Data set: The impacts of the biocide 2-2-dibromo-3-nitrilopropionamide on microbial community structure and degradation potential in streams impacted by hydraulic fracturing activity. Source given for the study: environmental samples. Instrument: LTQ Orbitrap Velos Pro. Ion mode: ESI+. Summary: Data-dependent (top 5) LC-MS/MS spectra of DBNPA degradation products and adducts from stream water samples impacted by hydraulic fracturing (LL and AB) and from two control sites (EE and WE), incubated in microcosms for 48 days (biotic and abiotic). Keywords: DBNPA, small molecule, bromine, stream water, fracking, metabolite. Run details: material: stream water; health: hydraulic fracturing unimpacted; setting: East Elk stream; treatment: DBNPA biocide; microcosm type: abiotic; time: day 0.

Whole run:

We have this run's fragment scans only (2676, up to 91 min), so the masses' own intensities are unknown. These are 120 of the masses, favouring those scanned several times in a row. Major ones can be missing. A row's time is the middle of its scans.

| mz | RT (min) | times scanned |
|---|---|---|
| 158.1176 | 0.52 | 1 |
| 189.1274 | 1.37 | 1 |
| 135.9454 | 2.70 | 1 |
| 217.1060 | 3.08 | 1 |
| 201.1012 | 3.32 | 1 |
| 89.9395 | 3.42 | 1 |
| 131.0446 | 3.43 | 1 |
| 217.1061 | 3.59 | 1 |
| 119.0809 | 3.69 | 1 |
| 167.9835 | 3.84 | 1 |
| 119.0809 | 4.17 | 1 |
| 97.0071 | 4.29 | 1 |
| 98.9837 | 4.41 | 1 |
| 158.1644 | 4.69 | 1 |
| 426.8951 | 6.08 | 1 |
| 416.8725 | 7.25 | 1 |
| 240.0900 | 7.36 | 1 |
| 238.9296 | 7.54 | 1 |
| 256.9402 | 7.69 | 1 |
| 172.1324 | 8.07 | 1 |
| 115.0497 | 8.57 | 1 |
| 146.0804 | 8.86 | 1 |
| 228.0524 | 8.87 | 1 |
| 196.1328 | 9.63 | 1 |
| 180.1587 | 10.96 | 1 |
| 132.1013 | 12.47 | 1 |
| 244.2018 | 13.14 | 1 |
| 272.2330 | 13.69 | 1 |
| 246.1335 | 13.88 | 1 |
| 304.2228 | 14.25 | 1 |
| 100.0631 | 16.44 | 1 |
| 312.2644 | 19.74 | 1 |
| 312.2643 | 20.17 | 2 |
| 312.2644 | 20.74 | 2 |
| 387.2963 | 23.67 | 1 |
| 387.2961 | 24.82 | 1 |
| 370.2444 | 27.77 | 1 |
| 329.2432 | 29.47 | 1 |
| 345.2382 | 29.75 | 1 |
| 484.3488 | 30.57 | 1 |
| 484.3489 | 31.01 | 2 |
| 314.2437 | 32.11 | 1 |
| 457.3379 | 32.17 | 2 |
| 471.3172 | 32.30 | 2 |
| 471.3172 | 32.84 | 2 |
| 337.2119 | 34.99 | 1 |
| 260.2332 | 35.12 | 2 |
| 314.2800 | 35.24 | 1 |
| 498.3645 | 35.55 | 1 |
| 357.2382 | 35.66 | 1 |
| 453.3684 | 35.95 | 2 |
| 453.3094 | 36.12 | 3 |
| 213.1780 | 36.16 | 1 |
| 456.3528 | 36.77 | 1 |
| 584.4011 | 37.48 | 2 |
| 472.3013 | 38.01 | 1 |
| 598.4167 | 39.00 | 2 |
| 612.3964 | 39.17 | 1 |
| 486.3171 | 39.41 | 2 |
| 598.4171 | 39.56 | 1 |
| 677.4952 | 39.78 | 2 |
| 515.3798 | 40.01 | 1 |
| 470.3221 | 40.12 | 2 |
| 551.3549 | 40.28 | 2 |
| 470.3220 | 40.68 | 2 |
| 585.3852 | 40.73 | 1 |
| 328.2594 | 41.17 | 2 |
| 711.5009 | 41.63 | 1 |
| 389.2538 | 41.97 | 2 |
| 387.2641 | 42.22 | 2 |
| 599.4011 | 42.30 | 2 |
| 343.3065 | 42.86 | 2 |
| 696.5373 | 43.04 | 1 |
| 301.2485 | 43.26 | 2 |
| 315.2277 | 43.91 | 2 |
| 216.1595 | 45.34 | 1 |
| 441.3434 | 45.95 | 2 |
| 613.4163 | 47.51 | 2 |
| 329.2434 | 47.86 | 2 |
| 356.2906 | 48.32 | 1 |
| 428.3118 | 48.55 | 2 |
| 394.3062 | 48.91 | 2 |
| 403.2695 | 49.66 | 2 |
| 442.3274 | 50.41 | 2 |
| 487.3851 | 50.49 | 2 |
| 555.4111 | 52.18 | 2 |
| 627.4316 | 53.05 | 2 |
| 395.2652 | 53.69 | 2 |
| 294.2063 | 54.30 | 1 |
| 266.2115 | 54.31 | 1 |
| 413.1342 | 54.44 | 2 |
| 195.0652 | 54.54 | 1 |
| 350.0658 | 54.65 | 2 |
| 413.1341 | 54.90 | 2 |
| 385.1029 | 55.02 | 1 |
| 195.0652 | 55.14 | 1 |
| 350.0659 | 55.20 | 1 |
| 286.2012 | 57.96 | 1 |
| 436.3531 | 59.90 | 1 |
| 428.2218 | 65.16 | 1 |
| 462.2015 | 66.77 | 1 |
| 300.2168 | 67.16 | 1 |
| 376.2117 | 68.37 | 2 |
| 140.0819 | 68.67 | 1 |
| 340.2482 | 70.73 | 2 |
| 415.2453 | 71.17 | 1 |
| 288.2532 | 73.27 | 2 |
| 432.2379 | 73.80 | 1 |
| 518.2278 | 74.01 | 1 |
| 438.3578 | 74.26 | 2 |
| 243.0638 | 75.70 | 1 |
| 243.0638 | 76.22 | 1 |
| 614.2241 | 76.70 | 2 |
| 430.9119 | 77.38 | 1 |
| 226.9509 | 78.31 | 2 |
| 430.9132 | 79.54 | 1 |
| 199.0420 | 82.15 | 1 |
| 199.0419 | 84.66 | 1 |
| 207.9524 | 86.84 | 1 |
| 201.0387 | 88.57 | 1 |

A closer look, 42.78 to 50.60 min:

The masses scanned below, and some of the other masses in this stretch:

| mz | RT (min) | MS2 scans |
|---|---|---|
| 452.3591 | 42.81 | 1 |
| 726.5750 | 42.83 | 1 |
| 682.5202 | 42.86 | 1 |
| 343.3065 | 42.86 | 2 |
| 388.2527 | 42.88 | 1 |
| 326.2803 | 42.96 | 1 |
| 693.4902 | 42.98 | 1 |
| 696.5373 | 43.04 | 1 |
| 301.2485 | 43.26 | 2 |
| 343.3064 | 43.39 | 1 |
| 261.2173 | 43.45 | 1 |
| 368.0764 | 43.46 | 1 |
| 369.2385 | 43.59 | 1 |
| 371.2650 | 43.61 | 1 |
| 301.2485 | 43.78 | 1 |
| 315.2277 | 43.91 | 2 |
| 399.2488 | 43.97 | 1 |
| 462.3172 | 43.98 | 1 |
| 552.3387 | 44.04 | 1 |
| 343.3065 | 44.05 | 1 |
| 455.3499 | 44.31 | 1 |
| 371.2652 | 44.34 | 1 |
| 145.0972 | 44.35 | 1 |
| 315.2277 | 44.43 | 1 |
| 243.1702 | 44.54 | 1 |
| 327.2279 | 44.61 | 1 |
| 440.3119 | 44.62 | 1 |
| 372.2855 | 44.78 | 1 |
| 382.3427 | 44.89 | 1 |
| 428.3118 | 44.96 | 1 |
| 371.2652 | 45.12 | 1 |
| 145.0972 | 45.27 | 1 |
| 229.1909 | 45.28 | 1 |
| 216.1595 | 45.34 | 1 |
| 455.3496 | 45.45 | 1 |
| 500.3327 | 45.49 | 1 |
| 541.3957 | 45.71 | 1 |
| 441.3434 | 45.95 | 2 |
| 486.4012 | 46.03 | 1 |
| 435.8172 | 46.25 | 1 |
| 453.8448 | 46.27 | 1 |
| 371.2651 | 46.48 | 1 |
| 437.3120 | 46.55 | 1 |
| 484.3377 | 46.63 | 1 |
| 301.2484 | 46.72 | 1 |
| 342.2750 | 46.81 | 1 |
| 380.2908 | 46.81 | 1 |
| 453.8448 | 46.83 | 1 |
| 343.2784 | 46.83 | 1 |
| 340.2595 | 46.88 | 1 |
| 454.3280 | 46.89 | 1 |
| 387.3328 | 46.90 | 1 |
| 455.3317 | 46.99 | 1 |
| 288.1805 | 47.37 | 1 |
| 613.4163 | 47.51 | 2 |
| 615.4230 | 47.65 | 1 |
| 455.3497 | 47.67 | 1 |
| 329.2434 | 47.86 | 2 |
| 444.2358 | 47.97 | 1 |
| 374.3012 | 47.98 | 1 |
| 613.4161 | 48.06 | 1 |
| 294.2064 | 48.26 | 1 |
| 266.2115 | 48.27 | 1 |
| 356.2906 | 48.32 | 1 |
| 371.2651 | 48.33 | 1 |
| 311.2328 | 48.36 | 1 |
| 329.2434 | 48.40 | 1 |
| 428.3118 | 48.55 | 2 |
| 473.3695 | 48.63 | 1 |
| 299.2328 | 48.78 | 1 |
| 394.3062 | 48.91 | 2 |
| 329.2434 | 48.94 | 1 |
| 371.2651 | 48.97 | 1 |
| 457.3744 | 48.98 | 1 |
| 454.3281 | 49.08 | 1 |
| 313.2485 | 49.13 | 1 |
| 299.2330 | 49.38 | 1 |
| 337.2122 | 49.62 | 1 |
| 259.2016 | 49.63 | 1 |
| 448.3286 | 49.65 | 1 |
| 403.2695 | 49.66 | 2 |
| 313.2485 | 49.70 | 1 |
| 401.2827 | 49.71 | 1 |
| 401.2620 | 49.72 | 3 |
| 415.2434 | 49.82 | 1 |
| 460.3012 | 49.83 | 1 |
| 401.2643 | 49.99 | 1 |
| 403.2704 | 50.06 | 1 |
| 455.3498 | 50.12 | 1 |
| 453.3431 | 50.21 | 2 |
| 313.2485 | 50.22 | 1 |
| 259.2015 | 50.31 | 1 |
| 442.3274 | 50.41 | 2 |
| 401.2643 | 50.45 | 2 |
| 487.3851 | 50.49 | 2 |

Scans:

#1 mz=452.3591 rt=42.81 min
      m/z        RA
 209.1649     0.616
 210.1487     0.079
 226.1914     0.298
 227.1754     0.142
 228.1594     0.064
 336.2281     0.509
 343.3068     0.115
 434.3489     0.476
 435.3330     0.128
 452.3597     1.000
Ion C24H46N5O3+, likely [M+H]+ of C24H45N5O3; structure open. Estimated probability 0.76.

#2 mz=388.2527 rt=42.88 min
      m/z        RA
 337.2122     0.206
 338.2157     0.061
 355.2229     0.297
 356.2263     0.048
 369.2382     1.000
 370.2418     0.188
Ion C19H35N2O6+, likely [M+H]+ of C19H34N2O6; structure open. The selected precursor is its M+1 isotope peak. Estimated probability 0.82.

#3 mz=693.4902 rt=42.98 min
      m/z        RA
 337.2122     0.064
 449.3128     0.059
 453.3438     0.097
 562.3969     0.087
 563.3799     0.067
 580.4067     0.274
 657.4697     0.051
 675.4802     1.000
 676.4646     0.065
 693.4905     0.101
Neutral losses: H2O to 675.4802. Ion formula probably C36H65N6O7+. Estimated probability 0.55.

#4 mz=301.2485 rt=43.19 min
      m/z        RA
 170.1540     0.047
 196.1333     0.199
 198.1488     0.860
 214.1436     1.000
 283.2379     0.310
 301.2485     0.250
Ion C16H33N2O3+, likely [M+H]+ of C16H32N2O3; structure open. Estimated probability 0.96.

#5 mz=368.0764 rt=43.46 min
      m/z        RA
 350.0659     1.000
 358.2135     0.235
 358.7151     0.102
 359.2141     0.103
Neutral losses: H2O to 350.0659. Formula candidates: C19H14NO7+, score 0.73; C20H18NO2S2+, score 0.09. The first would be C19H13NO7 as [M+H]+.

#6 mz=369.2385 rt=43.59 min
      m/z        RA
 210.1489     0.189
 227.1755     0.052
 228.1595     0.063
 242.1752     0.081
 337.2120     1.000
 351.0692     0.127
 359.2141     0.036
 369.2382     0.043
Ion formula probably C19H33N2O5+. Estimated probability 0.61.

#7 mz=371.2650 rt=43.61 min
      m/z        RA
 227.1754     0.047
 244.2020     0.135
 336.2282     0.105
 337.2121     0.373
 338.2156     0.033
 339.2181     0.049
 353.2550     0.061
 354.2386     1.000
Neutral losses: NH3 to 354.2386, H2O + NH3 to 336.2282. Tentatively N'-[6-[(6-amino-6-oxohexanoyl)amino]hexyl]hexanediamide, NC(=O)CCCCC(=O)NCCCCCCNC(=O)CCCCC(N)=O or a related isomer (C18H34N4O4, [M+H]+). Estimated probability 0.50.
Ranked candidates for C18H34N4O4 [M+H]+:
N'-[6-[(6-amino-6-oxohexanoyl)amino]hexyl]hexanediamide, NC(=O)CCCCC(=O)NCCCCCCNC(=O)CCCCC(N)=O 23%
other 77%

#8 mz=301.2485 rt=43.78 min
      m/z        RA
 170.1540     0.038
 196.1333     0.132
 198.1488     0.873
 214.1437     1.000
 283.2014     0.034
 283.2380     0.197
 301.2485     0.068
Ion C16H33N2O3+, likely [M+H]+ of C16H32N2O3; structure open. Estimated probability 0.96.

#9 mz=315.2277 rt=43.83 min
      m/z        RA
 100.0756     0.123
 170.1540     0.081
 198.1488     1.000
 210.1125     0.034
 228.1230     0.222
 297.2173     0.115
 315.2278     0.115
Ion C16H31N2O4+, likely [M+H]+ of C16H30N2O4; structure open. Estimated probability 0.94.
Ranked candidates for C16H30N2O4 [M+H]+:
CCCCCNC(=O)CCCCC(=O)NCCCCC(=O)O (in silico) 11%
other 89%

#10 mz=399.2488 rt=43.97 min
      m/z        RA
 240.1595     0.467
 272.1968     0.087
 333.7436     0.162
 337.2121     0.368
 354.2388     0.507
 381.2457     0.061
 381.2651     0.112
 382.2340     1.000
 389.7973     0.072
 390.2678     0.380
Ion formula probably C20H35N2O6+. Much of the strong signal is not assigned to this ion.

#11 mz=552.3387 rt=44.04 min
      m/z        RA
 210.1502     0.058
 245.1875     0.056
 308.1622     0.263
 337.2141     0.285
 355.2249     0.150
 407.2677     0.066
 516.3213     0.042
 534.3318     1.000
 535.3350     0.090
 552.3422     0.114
Not annotated.

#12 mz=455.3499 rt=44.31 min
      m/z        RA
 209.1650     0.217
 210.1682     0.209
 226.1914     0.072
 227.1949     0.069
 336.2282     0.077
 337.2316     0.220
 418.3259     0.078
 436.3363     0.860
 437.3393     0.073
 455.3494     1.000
Ion formula probably C24H45N4O4+. The selected precursor is its M+2 isotope peak.

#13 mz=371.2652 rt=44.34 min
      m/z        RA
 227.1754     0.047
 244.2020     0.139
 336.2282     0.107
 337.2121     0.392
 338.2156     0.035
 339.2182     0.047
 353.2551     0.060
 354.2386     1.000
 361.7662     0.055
Neutral losses: NH3 to 354.2386, H2O + NH3 to 336.2282. Tentatively N'-[6-[(6-amino-6-oxohexanoyl)amino]hexyl]hexanediamide, NC(=O)CCCCC(=O)NCCCCCCNC(=O)CCCCC(N)=O or a related isomer (C18H34N4O4, [M+H]+). Estimated probability 0.50.
Ranked candidates for C18H34N4O4 [M+H]+:
N'-[6-[(6-amino-6-oxohexanoyl)amino]hexyl]hexanediamide, NC(=O)CCCCC(=O)NCCCCCCNC(=O)CCCCC(N)=O 22%
other 78%

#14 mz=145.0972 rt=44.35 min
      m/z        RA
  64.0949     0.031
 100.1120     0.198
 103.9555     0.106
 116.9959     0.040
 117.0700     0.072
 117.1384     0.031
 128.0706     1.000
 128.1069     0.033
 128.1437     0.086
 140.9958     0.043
Neutral losses: NH3 to 128.0706. Tentatively Adipamide, NC(=O)CCCCC(N)=O (C6H12N2O2, [M+H]+). Estimated probability 0.64.
Ranked candidates for C6H12N2O2 [M+H]+:
Adipamide, NC(=O)CCCCC(N)=O 64%
other 36%

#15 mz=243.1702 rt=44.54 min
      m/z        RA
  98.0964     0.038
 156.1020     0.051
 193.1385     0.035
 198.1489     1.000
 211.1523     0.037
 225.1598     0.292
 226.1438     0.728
Neutral losses: NH3 to 226.1438, H2O to 225.1598, CH3NO to 198.1489. Ion formula probably C12H23N2O3+. This spectrum alone may not be enough to confirm it. Estimated probability 0.61.

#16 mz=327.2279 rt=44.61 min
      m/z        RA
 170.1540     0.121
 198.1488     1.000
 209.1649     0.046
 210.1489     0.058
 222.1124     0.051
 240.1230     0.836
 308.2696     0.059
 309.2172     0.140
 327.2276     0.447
Ion formula probably C17H31N2O4+. Estimated probability 0.69.

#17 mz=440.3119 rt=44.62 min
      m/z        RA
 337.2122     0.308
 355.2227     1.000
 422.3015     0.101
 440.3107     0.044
Neutral losses: H2O to 422.3015. Ion formula probably C23H42N3O5+. Estimated probability 0.58.

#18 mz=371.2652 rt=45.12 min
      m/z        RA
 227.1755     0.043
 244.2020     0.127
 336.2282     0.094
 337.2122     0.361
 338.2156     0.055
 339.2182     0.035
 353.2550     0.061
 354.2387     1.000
Neutral losses: NH3 to 354.2387. Tentatively N'-[6-[(6-amino-6-oxohexanoyl)amino]hexyl]hexanediamide, NC(=O)CCCCC(=O)NCCCCCCNC(=O)CCCCC(N)=O or a related isomer (C18H34N4O4, [M+H]+). Estimated probability 0.50.
Ranked candidates for C18H34N4O4 [M+H]+:
N'-[6-[(6-amino-6-oxohexanoyl)amino]hexyl]hexanediamide, NC(=O)CCCCC(=O)NCCCCCCNC(=O)CCCCC(N)=O 23%
other 77%

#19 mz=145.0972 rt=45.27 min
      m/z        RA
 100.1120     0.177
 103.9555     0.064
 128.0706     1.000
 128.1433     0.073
Neutral losses: NH3 to 128.0706. Tentatively Adipamide, NC(=O)CCCCC(N)=O (C6H12N2O2, [M+H]+). Estimated probability 0.65.
Ranked candidates for C6H12N2O2 [M+H]+:
Adipamide, NC(=O)CCCCC(N)=O 65%
other 35%

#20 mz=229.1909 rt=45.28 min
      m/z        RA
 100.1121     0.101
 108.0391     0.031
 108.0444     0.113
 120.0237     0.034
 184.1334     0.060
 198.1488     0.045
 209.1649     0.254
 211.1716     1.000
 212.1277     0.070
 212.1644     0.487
Neutral losses: NH3 to 212.1644. By mass alone: 100.1121 C6H14N+.

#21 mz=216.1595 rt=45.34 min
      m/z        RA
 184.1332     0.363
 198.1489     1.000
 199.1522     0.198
Neutral losses: H2O to 198.1489, CH4O to 184.1332. Ion C11H22NO3+, likely [M+H]+ of C11H21NO3; structure open. Estimated probability 0.85.

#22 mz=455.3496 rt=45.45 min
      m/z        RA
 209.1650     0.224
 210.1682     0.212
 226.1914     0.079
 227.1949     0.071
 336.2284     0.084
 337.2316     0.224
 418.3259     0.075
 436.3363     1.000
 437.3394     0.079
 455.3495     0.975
Ion formula probably C24H45N4O4+. The selected precursor is its M+2 isotope peak.

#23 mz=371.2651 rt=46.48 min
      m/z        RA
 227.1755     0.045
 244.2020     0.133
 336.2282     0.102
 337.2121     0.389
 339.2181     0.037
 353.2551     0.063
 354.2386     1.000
Neutral losses: NH3 to 354.2386, H2O + NH3 to 336.2282. Tentatively N'-[6-[(6-amino-6-oxohexanoyl)amino]hexyl]hexanediamide, NC(=O)CCCCC(=O)NCCCCCCNC(=O)CCCCC(N)=O or a related isomer (C18H34N4O4, [M+H]+). Estimated probability 0.50.
Ranked candidates for C18H34N4O4 [M+H]+:
N'-[6-[(6-amino-6-oxohexanoyl)amino]hexyl]hexanediamide, NC(=O)CCCCC(=O)NCCCCCCNC(=O)CCCCC(N)=O 23%
other 77%

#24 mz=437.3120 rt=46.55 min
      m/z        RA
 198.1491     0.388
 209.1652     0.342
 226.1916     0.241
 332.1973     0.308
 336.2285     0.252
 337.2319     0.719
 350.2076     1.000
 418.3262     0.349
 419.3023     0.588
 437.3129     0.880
Neutral losses: H2O to 419.3023. Ion formula probably C23H41N4O4+. Estimated probability 0.82.

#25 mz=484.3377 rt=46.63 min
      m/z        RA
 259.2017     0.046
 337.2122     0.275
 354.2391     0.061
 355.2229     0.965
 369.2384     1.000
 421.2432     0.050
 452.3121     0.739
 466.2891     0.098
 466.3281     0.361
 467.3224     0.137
Neutral losses: H2O to 466.3281, CH4O to 452.3121. Formula candidates: C23H51NO7P+, score 0.57; C25H46N3O6+, score 0.40. The first would be C23H50NO7P as [M+H]+.

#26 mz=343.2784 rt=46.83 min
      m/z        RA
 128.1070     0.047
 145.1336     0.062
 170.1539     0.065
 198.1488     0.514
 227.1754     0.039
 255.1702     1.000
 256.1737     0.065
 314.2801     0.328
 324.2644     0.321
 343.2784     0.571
Ion C18H36N3O3+, likely [M+H]+ of C18H35N3O3; structure open. The selected precursor is its M+1 isotope peak. Estimated probability 0.84.

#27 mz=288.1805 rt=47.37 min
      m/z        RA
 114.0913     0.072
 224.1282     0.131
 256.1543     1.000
Neutral losses: CH4O to 256.1543. Ion C14H26NO5+, likely [M+H]+ of C14H25NO5; structure open. Estimated probability 0.80.

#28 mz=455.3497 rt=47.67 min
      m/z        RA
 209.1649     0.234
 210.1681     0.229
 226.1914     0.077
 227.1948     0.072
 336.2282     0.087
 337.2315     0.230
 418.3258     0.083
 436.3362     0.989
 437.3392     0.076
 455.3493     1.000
Ion formula probably C24H45N4O4+. The selected precursor is its M+2 isotope peak.

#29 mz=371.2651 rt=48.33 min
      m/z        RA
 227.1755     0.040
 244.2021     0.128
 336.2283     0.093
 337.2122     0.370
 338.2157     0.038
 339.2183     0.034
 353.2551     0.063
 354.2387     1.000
Neutral losses: NH3 to 354.2387. Tentatively N'-[6-[(6-amino-6-oxohexanoyl)amino]hexyl]hexanediamide, NC(=O)CCCCC(=O)NCCCCCCNC(=O)CCCCC(N)=O or a related isomer (C18H34N4O4, [M+H]+). Estimated probability 0.50.
Ranked candidates for C18H34N4O4 [M+H]+:
N'-[6-[(6-amino-6-oxohexanoyl)amino]hexyl]hexanediamide, NC(=O)CCCCC(=O)NCCCCCCNC(=O)CCCCC(N)=O 23%
other 77%

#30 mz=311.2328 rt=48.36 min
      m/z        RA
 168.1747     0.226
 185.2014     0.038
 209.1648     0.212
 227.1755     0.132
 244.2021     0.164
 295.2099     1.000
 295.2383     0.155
The ion is C17H31N2O3+. Another ion of the same compound would help confirm this. Much of the strong signal is not assigned to this ion.

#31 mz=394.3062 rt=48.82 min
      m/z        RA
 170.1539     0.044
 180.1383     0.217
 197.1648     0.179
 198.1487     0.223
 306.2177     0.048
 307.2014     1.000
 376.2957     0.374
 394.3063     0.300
Neutral losses: H2O to 376.2957. Ion C22H40N3O3+, likely [M+H]+ of C22H39N3O3; structure open. Estimated probability 0.83.

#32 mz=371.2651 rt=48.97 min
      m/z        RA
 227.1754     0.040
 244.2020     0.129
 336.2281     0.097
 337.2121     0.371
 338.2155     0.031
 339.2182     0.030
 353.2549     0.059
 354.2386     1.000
Neutral losses: NH3 to 354.2386. Tentatively N'-[6-[(6-amino-6-oxohexanoyl)amino]hexyl]hexanediamide, NC(=O)CCCCC(=O)NCCCCCCNC(=O)CCCCC(N)=O or a related isomer (C18H34N4O4, [M+H]+). Estimated probability 0.50.
Ranked candidates for C18H34N4O4 [M+H]+:
N'-[6-[(6-amino-6-oxohexanoyl)amino]hexyl]hexanediamide, NC(=O)CCCCC(=O)NCCCCCCNC(=O)CCCCC(N)=O 23%
other 77%

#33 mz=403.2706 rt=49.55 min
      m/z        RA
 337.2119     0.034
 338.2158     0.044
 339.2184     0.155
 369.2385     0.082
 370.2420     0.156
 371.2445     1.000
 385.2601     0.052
Neutral losses: CH4O to 371.2445. Ion formula probably C20H37N2O6+. The selected precursor is its M+2 isotope peak.

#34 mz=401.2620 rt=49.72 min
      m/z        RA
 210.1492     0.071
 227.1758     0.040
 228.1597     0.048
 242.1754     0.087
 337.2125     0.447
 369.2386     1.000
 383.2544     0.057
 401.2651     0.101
Ion C20H37N2O6+, likely [M+H]+ of C20H36N2O6; structure open. This scan alone may not settle the call. Estimated probability 0.71.
Ranked candidates for C20H36N2O6 [M+H]+:
COC(=O)CCCCC(=O)NCCCCCCNC(=O)CCCCC(=O)OC 26%
other 74%

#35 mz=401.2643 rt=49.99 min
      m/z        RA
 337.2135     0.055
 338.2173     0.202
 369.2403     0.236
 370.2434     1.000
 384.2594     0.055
Neutral losses: CH4O to 369.2403. Ion formula probably C20H37N2O6+.

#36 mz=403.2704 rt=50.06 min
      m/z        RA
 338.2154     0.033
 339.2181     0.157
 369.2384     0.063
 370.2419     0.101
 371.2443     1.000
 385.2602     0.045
Neutral losses: CH4O to 371.2443. Ion formula probably C20H37N2O6+. The selected precursor is its M+2 isotope peak.

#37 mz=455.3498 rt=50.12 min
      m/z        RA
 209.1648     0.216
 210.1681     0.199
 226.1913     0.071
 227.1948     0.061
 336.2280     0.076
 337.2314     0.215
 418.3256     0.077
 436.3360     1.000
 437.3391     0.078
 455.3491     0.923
Ion formula probably C24H45N4O4+. The selected precursor is its M+2 isotope peak.

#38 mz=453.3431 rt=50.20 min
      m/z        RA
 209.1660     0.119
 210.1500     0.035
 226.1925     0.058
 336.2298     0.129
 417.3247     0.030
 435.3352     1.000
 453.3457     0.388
Neutral losses: H2O to 435.3352. Tentatively O=C1CCCCC(=O)NCCCCCCNC(=O)CCCCC(=O)NCCCCCCN1 (C24H44N4O4, [M+H]+). Estimated probability 0.64.
Ranked candidates for C24H44N4O4 [M+H]+:
O=C1CCCCC(=O)NCCCCCCNC(=O)CCCCC(=O)NCCCCCCN1 64%
O=C1CCCCCNC(=O)CCCCCNC(=O)CCCCCNC(=O)CCCCCN1 8%
other 28%

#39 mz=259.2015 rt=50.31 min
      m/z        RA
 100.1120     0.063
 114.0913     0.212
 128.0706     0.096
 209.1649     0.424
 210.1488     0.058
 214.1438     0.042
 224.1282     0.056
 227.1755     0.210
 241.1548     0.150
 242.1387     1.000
Neutral losses: CH4O to 227.1755. Ion C13H27N2O3+, likely [M+H]+ of C13H26N2O3; structure open. Much of the strong signal is not assigned to this ion.

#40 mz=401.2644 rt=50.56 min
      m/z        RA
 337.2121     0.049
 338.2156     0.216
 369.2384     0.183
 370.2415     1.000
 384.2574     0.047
Neutral losses: CH4O to 369.2384. Ion formula probably C20H37N2O6+. Much of the strong signal is not assigned to this ion.

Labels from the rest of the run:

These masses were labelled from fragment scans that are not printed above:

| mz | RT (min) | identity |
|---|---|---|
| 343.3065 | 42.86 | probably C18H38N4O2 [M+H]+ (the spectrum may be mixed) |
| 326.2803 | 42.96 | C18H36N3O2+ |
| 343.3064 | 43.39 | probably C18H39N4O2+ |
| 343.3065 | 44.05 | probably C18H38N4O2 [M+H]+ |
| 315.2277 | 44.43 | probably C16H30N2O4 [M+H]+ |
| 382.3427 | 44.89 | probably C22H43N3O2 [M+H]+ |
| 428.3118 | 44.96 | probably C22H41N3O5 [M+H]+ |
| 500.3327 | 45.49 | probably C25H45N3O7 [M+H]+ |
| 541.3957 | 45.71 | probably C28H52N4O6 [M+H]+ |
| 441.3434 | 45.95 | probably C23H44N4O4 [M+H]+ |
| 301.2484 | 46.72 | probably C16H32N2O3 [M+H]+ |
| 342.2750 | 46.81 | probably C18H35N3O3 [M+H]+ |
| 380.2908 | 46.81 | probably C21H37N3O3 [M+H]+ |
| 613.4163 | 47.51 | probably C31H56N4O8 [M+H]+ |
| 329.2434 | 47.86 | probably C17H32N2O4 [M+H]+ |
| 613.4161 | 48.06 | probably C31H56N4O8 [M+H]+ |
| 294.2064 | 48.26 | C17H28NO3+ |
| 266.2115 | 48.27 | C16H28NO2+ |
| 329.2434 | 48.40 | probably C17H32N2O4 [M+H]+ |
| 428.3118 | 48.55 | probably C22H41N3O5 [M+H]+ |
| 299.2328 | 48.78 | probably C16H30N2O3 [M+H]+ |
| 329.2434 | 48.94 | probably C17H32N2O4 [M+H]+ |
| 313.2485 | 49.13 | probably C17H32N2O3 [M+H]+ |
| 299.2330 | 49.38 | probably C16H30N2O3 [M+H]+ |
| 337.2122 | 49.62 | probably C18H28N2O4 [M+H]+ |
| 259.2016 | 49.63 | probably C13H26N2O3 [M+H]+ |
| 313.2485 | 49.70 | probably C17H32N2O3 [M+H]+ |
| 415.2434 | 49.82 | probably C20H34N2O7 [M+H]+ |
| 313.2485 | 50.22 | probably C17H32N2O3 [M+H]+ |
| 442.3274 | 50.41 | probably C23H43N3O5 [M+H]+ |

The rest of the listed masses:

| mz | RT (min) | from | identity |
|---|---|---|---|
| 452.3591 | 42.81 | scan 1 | probably C24H45N5O3 [M+H]+ |
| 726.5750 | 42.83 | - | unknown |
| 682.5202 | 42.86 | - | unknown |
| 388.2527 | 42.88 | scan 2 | perhaps an isotope peak of C19H35N2O6+ |
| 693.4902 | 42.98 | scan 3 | tentatively C36H65N6O7+ |
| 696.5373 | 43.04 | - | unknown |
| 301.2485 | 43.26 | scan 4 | probably C16H32N2O3 [M+H]+ |
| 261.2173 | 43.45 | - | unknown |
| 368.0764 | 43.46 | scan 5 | unknown |
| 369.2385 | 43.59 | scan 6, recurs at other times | tentatively C19H33N2O5+ (perhaps background, or a peak's tail) |
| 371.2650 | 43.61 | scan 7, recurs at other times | tentatively N'-[6-[(6-amino-6-oxohexanoyl)amino]hexyl]hexanediamide or an isomer, C18H34N4O4 [M+H]+, usually a lab contaminant (perhaps background, or a peak's tail) |
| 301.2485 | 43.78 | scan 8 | probably C16H32N2O3 [M+H]+ |
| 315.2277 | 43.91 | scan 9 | probably C16H30N2O4 [M+H]+ |
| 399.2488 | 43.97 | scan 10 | tentatively C20H35N2O6+ (the spectrum may be mixed) |
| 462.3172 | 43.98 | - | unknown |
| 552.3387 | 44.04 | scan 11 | unknown |
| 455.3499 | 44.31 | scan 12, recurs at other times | perhaps an isotope peak of C24H45N4O4+ (perhaps background, or a peak's tail) |
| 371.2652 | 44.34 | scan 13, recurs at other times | tentatively N'-[6-[(6-amino-6-oxohexanoyl)amino]hexyl]hexanediamide or an isomer, C18H34N4O4 [M+H]+, usually a lab contaminant (perhaps background, or a peak's tail) |
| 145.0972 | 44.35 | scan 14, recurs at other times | tentatively Adipamide, C6H12N2O2 [M+H]+ (perhaps background, or a peak's tail) |
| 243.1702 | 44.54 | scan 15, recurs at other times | tentatively C12H23N2O3+ (perhaps background, or a peak's tail) |
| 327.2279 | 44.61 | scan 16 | tentatively C17H31N2O4+ |
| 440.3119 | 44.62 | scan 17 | tentatively C23H42N3O5+ |
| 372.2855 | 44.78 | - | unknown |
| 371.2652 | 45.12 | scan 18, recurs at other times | tentatively N'-[6-[(6-amino-6-oxohexanoyl)amino]hexyl]hexanediamide or an isomer, C18H34N4O4 [M+H]+, usually a lab contaminant (perhaps background, or a peak's tail) |
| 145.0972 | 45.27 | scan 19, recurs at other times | tentatively Adipamide, C6H12N2O2 [M+H]+ (perhaps background, or a peak's tail) |
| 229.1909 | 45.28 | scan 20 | unknown |
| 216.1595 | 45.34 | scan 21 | probably C11H21NO3 [M+H]+ |
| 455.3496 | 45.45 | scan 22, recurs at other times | perhaps an isotope peak of C24H45N4O4+ (perhaps background, or a peak's tail) |
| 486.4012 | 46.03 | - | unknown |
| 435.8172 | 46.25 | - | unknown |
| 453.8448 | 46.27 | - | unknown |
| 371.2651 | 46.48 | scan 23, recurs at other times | tentatively N'-[6-[(6-amino-6-oxohexanoyl)amino]hexyl]hexanediamide or an isomer, C18H34N4O4 [M+H]+, usually a lab contaminant (perhaps background, or a peak's tail) |
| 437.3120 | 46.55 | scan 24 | tentatively C23H41N4O4+ |
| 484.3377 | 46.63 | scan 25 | unknown |
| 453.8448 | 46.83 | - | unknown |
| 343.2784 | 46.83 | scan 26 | perhaps an isotope peak of C18H36N3O3+ |
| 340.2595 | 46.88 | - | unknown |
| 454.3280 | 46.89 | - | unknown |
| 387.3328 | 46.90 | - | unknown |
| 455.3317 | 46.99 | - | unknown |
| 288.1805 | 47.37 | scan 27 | probably C14H25NO5 [M+H]+ |
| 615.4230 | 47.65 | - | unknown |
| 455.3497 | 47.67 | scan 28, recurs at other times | perhaps an isotope peak of C24H45N4O4+ (perhaps background, or a peak's tail) |
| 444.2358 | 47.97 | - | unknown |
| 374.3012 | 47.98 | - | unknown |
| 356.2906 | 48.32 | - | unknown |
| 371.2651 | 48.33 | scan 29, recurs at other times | tentatively N'-[6-[(6-amino-6-oxohexanoyl)amino]hexyl]hexanediamide or an isomer, C18H34N4O4 [M+H]+, usually a lab contaminant (perhaps background, or a peak's tail) |
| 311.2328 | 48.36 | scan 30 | probably C17H31N2O3+ (the spectrum may be mixed) |
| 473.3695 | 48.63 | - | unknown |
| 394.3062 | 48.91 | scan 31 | probably C22H39N3O3 [M+H]+ |
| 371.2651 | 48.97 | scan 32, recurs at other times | tentatively N'-[6-[(6-amino-6-oxohexanoyl)amino]hexyl]hexanediamide or an isomer, C18H34N4O4 [M+H]+, usually a lab contaminant (perhaps background, or a peak's tail) |
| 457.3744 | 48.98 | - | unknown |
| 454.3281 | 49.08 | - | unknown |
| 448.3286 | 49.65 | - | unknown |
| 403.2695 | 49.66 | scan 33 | perhaps an isotope peak of C20H37N2O6+ |
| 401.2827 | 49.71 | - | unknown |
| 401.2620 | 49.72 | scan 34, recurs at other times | probably C20H36N2O6 [M+H]+ (perhaps background, or a peak's tail) |
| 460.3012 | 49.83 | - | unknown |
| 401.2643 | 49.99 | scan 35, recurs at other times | tentatively C20H37N2O6+ (perhaps background, or a peak's tail) |
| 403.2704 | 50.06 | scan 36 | perhaps an isotope peak of C20H37N2O6+ |
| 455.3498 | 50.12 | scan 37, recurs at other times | perhaps an isotope peak of C24H45N4O4+ (perhaps background, or a peak's tail) |
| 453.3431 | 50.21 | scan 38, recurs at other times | tentatively O=C1CCCCC(=O)NCCCCCCNC(=O)CCCCC(=O)NCCCCCCN1, C24H44N4O4 [M+H]+, usually a lab contaminant (perhaps background, or a peak's tail) |
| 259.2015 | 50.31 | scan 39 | probably C13H26N2O3 [M+H]+ (the spectrum may be mixed) |
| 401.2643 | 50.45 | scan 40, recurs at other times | tentatively C20H37N2O6+ (the spectrum may be mixed) (perhaps background, or a peak's tail) |
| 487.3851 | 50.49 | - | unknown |